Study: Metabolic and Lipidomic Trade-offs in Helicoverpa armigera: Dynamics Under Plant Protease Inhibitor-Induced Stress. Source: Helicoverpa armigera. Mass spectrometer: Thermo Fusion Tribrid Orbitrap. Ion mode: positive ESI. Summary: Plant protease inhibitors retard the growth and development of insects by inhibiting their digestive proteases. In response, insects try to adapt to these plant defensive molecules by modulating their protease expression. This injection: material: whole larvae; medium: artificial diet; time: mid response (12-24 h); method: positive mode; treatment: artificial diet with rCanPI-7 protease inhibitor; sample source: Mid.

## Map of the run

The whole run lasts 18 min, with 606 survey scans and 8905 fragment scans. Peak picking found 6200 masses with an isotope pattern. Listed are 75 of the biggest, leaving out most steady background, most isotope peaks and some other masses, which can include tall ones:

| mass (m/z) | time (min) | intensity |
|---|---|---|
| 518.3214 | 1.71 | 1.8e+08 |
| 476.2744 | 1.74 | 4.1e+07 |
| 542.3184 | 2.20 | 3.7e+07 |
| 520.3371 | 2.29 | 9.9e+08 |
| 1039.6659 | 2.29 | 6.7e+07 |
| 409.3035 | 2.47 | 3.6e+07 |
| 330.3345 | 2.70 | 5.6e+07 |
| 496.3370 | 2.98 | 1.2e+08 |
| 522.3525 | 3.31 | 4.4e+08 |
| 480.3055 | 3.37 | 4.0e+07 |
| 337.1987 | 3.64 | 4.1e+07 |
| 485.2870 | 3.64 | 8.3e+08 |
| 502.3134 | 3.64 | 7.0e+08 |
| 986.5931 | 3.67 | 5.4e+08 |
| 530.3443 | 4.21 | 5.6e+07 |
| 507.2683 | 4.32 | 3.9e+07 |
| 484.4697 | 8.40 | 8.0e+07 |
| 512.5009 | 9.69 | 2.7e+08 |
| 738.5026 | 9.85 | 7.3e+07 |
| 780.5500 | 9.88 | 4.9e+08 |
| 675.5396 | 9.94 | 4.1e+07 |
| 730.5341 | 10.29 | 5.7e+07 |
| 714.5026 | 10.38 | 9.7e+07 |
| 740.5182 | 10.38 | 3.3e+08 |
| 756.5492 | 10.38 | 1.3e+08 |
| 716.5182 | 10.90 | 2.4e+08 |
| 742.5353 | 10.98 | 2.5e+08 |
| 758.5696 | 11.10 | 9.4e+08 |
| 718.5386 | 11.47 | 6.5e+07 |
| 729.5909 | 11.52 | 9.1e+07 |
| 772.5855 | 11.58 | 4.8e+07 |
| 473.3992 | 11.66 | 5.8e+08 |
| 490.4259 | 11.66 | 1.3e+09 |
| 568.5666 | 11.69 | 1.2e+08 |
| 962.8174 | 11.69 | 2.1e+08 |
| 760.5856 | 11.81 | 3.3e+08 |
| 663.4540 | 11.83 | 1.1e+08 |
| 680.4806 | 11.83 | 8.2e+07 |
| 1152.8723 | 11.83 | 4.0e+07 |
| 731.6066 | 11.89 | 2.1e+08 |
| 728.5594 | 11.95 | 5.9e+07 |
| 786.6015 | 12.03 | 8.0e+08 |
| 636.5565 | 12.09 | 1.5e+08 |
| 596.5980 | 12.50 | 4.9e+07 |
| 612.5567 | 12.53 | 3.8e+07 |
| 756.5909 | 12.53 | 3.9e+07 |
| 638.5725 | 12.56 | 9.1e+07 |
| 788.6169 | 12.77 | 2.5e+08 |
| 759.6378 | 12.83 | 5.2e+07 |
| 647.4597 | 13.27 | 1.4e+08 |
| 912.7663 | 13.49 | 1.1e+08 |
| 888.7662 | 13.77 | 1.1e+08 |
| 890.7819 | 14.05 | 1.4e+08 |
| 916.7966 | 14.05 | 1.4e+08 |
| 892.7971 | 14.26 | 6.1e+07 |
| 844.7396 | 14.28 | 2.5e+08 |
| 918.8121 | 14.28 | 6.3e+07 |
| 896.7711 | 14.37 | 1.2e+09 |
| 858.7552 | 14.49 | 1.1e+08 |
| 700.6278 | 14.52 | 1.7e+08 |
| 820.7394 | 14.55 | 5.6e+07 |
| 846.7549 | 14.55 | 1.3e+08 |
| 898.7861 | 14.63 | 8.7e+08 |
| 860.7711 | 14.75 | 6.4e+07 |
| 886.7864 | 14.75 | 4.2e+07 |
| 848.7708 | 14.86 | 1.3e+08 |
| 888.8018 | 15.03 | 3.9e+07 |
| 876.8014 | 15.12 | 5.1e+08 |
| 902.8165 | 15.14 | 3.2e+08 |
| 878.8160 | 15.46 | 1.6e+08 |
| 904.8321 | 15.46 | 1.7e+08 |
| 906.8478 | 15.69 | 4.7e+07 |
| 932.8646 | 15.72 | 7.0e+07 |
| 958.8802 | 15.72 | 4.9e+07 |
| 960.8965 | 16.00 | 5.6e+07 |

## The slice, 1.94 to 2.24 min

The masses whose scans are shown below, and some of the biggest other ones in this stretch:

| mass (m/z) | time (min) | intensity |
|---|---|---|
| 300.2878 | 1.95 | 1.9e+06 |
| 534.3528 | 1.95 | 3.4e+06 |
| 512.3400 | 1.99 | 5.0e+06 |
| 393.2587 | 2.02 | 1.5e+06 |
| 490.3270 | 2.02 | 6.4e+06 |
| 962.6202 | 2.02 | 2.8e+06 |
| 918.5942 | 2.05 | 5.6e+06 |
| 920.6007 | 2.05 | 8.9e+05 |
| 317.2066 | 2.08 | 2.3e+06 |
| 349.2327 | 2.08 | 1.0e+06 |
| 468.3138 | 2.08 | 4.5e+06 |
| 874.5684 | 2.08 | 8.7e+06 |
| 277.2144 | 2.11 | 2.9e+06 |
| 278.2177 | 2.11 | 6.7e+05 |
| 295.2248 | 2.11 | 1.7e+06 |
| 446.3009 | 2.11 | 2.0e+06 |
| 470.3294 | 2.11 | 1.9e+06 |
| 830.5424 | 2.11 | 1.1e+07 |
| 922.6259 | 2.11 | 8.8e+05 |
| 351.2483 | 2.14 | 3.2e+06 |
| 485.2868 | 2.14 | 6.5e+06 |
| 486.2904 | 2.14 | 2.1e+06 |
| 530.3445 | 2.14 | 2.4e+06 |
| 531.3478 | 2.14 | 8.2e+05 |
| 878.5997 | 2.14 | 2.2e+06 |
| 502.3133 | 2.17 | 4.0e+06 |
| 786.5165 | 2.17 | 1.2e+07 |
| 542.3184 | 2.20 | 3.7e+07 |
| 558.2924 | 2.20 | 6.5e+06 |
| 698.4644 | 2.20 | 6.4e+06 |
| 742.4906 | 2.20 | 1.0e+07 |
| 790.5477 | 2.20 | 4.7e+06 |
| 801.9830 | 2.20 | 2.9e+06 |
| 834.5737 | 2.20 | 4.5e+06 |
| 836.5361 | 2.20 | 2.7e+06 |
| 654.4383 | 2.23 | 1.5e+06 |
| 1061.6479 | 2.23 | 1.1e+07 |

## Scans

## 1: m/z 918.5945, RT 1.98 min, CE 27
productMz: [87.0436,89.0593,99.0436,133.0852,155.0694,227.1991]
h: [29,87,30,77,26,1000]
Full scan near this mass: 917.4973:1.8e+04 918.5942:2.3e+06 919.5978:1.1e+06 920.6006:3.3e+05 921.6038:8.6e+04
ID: Tentative composition C44H88NO18+. Estimated probability 0.61.
Fragment ions: 227.1991 C14H27O2+; 133.0852 C6H13O3+; 89.0593 C4H9O2+

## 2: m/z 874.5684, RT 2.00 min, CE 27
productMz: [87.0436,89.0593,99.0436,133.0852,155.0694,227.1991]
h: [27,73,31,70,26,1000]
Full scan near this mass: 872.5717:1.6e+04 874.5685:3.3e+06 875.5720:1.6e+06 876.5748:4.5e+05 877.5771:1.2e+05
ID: Tentative composition C42H84NO17+. Estimated probability 0.66.
Fragment ions: 227.1991 C14H27O2+; 133.0852 C6H13O3+; 89.0593 C4H9O2+

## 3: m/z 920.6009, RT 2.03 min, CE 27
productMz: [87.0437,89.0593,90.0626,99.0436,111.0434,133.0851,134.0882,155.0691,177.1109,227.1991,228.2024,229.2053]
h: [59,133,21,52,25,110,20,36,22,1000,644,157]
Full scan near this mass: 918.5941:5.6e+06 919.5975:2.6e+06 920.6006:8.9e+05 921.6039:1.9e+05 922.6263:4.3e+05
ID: By mass alone: 89.0593 C4H9O2+, 87.0437 C4H7O2+.

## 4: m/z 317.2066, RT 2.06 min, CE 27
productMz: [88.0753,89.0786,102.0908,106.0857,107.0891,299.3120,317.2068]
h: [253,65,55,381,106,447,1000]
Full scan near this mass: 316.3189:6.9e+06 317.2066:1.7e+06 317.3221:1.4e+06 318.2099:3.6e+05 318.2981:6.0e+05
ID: Ion formula C18H30NaO3+; adduct and structure open. This ion alone may not settle the call.

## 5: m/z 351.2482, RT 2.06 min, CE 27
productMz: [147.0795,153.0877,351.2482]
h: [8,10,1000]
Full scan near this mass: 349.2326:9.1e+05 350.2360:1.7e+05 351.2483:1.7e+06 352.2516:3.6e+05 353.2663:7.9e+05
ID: A weak lead: FA 18:1;O2 methyl ester, C19H36O4, [M+Na]+. This ion alone may not settle the call. Estimated probability 0.59.
Fragment ions: 351.2482 C19H36NaO4+ (precursor); 153.0877 C7H14NaO2+; 147.0795 C10H11O+

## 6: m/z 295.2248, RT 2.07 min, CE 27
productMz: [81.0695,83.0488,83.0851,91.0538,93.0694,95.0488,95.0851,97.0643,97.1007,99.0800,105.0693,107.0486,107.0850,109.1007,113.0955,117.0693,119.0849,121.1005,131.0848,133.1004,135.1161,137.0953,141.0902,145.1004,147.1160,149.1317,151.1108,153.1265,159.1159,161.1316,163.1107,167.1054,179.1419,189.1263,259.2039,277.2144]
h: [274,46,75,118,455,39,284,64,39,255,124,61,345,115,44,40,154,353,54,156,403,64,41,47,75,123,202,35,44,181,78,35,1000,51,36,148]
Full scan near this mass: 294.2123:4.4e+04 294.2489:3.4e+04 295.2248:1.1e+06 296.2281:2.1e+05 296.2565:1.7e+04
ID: Ion C18H31O3+, likely [M+H]+ of C18H30O3; structure open. Estimated probability 0.93.
Fragment ions: 277.2144 C18H29O2+ (loss of H2O); 179.1419 C12H19O+; 163.1107 C11H15O+; 161.1316 C12H17+; 159.1159 C12H15+; 151.1108 C10H15O+; 149.1317 C11H17+; 147.1160 C11H15+; 145.1004 C11H13+; 141.0902 C8H13O2+; 137.0953 C9H13O+; 135.1161 C10H15+; 133.1004 C10H13+; 131.0848 C10H11+; 121.1005 C9H13+; 119.0849 C9H11+; 113.0955 C7H13O+; 109.1007 C8H13+; 107.0850 C8H11+; 107.0486 C7H7O+; 105.0693 C8H9+; 99.0800 C6H11O+; 97.0643 C6H9O+; 95.0851 C7H11+; 93.0694 C7H9+; 91.0538 C7H7+; 83.0851 C6H11+; 83.0488 C5H7O+; 81.0695 C6H9+

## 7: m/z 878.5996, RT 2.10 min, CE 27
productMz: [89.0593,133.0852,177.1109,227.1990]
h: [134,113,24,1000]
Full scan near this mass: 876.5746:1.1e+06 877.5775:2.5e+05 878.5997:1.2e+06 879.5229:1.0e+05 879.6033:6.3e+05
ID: Likely CCCCCCCCCCCC(=O)OCCOCCOCCOCCOCCOCCOCCOCCOCCOCCOCCOCCOCCOCCOCCO or a close isomer (C42H84O17, [M+NH4]+). Estimated probability 0.76. Class: Fatty Acyls.
Fragment ions: 227.1990 C14H27O2+; 133.0852 C6H13O3+; 89.0593 C4H9O2+

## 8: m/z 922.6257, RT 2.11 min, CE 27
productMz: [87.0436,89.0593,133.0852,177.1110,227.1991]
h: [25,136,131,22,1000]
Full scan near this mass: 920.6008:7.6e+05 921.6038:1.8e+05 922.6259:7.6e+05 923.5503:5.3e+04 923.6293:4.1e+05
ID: [M+NH4]+ of C44H88O18; a weak lead is CCCCCCCCCCCC(=O)OCCOCCOCCOCCOCCOCCOCCOCCOCCOCCOCCOCCOCCOCCOCCOCCO or something close to it. Estimated probability 0.53. Class: Fatty Acyls.
Fragment ions: 227.1991 C14H27O2+; 133.0852 C6H13O3+; 89.0593 C4H9O2+

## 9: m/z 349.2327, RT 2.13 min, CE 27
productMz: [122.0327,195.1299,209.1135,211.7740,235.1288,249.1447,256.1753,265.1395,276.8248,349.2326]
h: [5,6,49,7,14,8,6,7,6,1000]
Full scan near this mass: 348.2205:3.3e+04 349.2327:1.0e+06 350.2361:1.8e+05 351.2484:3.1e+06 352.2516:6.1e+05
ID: Tentative composition C19H34NaO4+. Estimated probability 0.71.
Fragment ions: 349.2326 C19H34NaO4+ (precursor); 265.1395 C13H22NaO4+ (loss of C6H12); 249.1447 C13H22NaO3+; 235.1288 C12H20NaO3+; 209.1135 C10H18NaO3+

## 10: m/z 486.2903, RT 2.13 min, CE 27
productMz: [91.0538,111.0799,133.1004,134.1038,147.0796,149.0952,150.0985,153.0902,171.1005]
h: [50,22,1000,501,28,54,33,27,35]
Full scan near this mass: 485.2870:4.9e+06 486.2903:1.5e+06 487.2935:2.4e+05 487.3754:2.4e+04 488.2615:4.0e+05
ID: Tentatively CCCc1ccc(C2OC(C(O)CO)C3OC(c4ccc(CCC)cc4)OC(CCC)C3O2)cc1 (C29H40O6, [M+H]+). What was isolated is the M+1 isotope of that ion. Estimated probability 0.62.

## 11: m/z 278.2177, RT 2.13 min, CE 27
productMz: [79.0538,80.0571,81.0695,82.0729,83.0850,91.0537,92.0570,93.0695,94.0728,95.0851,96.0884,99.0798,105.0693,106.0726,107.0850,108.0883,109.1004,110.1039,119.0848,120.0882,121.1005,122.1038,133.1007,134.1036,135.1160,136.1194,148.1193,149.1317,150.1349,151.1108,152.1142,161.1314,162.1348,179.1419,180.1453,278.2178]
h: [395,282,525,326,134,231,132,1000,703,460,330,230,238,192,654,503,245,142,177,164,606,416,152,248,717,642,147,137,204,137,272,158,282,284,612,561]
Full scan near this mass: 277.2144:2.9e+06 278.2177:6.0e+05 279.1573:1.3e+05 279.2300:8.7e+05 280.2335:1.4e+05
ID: Tentative composition C18H29O2+. What was isolated is the M+1 isotope of that ion. Estimated probability 0.83.

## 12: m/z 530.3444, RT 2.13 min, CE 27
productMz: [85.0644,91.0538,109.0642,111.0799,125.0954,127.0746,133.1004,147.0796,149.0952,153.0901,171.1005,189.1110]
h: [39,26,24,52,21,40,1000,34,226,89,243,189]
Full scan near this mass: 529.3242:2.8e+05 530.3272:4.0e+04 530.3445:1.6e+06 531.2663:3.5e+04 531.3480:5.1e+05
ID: Ion C31H48NO6+, likely [M+NH4]+ of C31H44O6; structure open. Estimated probability 0.89. Class: Benzene and substituted derivatives.
Fragment ions: 189.1110 C9H17O4+; 171.1005 C9H15O3+; 153.0901 C9H13O2+; 149.0952 C10H13O+; 133.1004 C10H13+; 111.0799 C7H11O+

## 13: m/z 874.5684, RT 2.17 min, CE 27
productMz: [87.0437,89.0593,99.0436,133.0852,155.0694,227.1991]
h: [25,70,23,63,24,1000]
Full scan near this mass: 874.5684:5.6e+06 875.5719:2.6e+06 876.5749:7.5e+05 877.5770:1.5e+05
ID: Tentative composition C42H84NO17+. Estimated probability 0.66.
Fragment ions: 227.1991 C14H27O2+; 133.0852 C6H13O3+; 89.0593 C4H9O2+

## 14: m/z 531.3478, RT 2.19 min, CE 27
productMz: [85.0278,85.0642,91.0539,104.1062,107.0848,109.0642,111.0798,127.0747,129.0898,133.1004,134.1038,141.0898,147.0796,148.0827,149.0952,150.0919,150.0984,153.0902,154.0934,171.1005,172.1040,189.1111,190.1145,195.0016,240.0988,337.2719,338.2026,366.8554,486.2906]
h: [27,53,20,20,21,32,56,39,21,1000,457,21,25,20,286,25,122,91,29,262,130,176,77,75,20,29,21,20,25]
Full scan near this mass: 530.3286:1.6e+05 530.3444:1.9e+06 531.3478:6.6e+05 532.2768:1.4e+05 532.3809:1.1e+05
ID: Tentative composition C31H48NO6+. What was isolated is the M+1 isotope of that ion. Estimated probability 0.66.

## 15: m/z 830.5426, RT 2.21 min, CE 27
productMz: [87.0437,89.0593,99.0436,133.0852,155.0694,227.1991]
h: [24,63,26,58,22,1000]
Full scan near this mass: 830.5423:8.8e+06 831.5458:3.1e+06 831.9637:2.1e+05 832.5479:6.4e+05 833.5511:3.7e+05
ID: Tentative composition C40H80NO16+. Estimated probability 0.65.
Fragment ions: 227.1991 C14H27O2+; 133.0852 C6H13O3+; 89.0593 C4H9O2+

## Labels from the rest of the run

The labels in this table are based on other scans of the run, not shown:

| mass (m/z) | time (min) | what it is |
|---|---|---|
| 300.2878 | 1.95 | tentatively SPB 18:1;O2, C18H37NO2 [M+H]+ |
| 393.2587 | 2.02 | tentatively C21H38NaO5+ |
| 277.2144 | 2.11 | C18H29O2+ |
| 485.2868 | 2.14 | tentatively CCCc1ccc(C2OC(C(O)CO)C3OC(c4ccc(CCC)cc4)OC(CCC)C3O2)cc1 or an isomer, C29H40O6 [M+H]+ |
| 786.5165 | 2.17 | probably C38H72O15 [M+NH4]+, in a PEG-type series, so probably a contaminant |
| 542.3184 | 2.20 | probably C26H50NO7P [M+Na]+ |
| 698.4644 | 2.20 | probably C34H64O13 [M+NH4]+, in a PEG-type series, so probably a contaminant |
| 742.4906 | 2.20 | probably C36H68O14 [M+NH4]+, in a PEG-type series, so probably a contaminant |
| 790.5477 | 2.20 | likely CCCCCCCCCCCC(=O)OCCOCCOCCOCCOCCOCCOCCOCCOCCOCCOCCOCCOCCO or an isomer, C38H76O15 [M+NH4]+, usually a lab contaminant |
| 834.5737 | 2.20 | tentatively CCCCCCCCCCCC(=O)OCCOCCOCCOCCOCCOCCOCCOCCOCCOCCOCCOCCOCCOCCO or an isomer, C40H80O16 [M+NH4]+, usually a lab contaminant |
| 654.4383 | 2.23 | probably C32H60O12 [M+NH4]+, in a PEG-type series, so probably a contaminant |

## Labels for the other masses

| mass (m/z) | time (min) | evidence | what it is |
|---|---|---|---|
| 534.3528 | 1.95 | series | likely an ethoxylated polymer, one of a series with steps of C2H4O |
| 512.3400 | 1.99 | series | likely an ethoxylated polymer, one of a series with steps of C2H4O |
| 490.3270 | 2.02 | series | likely an ethoxylated polymer, one of a series with steps of C2H4O |
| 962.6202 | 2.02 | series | likely an ethoxylated polymer, one of a series with steps of C2H4O |
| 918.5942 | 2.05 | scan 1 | tentatively C44H88NO18+, in a PEG-type series, so probably a contaminant |
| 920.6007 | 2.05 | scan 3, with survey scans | probably an isotope peak of 918.5942 |
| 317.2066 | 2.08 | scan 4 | probably C18H30NaO3+ |
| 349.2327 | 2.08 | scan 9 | tentatively C19H34NaO4+ |
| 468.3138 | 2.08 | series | likely an ethoxylated polymer, one of a series with steps of C2H4O |
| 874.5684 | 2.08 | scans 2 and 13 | tentatively C42H84NO17+, in a PEG-type series, so probably a contaminant |
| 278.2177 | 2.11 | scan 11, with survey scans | probably an isotope peak of 277.2144 |
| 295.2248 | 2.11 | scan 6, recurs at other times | probably C18H30O3 [M+H]+ (perhaps background, or a peak's tail) |
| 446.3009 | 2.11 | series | likely an ethoxylated polymer, one of a series with steps of C2H4O |
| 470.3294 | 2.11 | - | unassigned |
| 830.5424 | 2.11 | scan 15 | tentatively C40H80NO16+, in a PEG-type series, so probably a contaminant |
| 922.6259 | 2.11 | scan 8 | tentatively CCCCCCCCCCCC(=O)OCCOCCOCCOCCOCCOCCOCCOCCOCCOCCOCCOCCOCCOCCOCCOCCO or an isomer, C44H88O18 [M+NH4]+, usually a lab contaminant |
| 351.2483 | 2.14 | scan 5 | tentatively FA 18:1;O2 methyl ester, C19H36O4 [M+Na]+ |
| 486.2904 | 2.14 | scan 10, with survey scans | probably an isotope peak of 485.2868 |
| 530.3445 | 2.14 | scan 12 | probably C31H44O6 [M+NH4]+ |
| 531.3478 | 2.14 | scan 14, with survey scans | probably an isotope peak of 530.3445 |
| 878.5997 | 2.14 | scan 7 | likely CCCCCCCCCCCC(=O)OCCOCCOCCOCCOCCOCCOCCOCCOCCOCCOCCOCCOCCOCCOCCO or an isomer, C42H84O17 [M+NH4]+, usually a lab contaminant |
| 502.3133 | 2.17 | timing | probably [M+NH4]+ of the molecule that gives 485.2868 (C29H40O6) |
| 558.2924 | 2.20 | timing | probably [M+K]+ of the molecule that gives 542.3184 (C26H50NO7P) |
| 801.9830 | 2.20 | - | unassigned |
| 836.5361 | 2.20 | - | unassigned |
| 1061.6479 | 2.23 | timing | probably [2M+Na]+ of the molecule that gives 542.3184 (C26H50NO7P) |

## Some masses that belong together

- At 2.14 min, 2 masses probably come from one molecule, tentatively CCCc1ccc(C2OC(C(O)CO)C3OC(c4ccc(CCC)cc4)OC(CCC)C3O2)cc1 or an isomer (C29H40O6): 485.2868 [M+H]+ and 502.3133 [M+NH4]+.
- At 2.20 min, 3 masses probably come from one molecule, C26H50NO7P: 542.3184 [M+Na]+, 558.2924 [M+K]+ and 1061.6479 [2M+Na]+.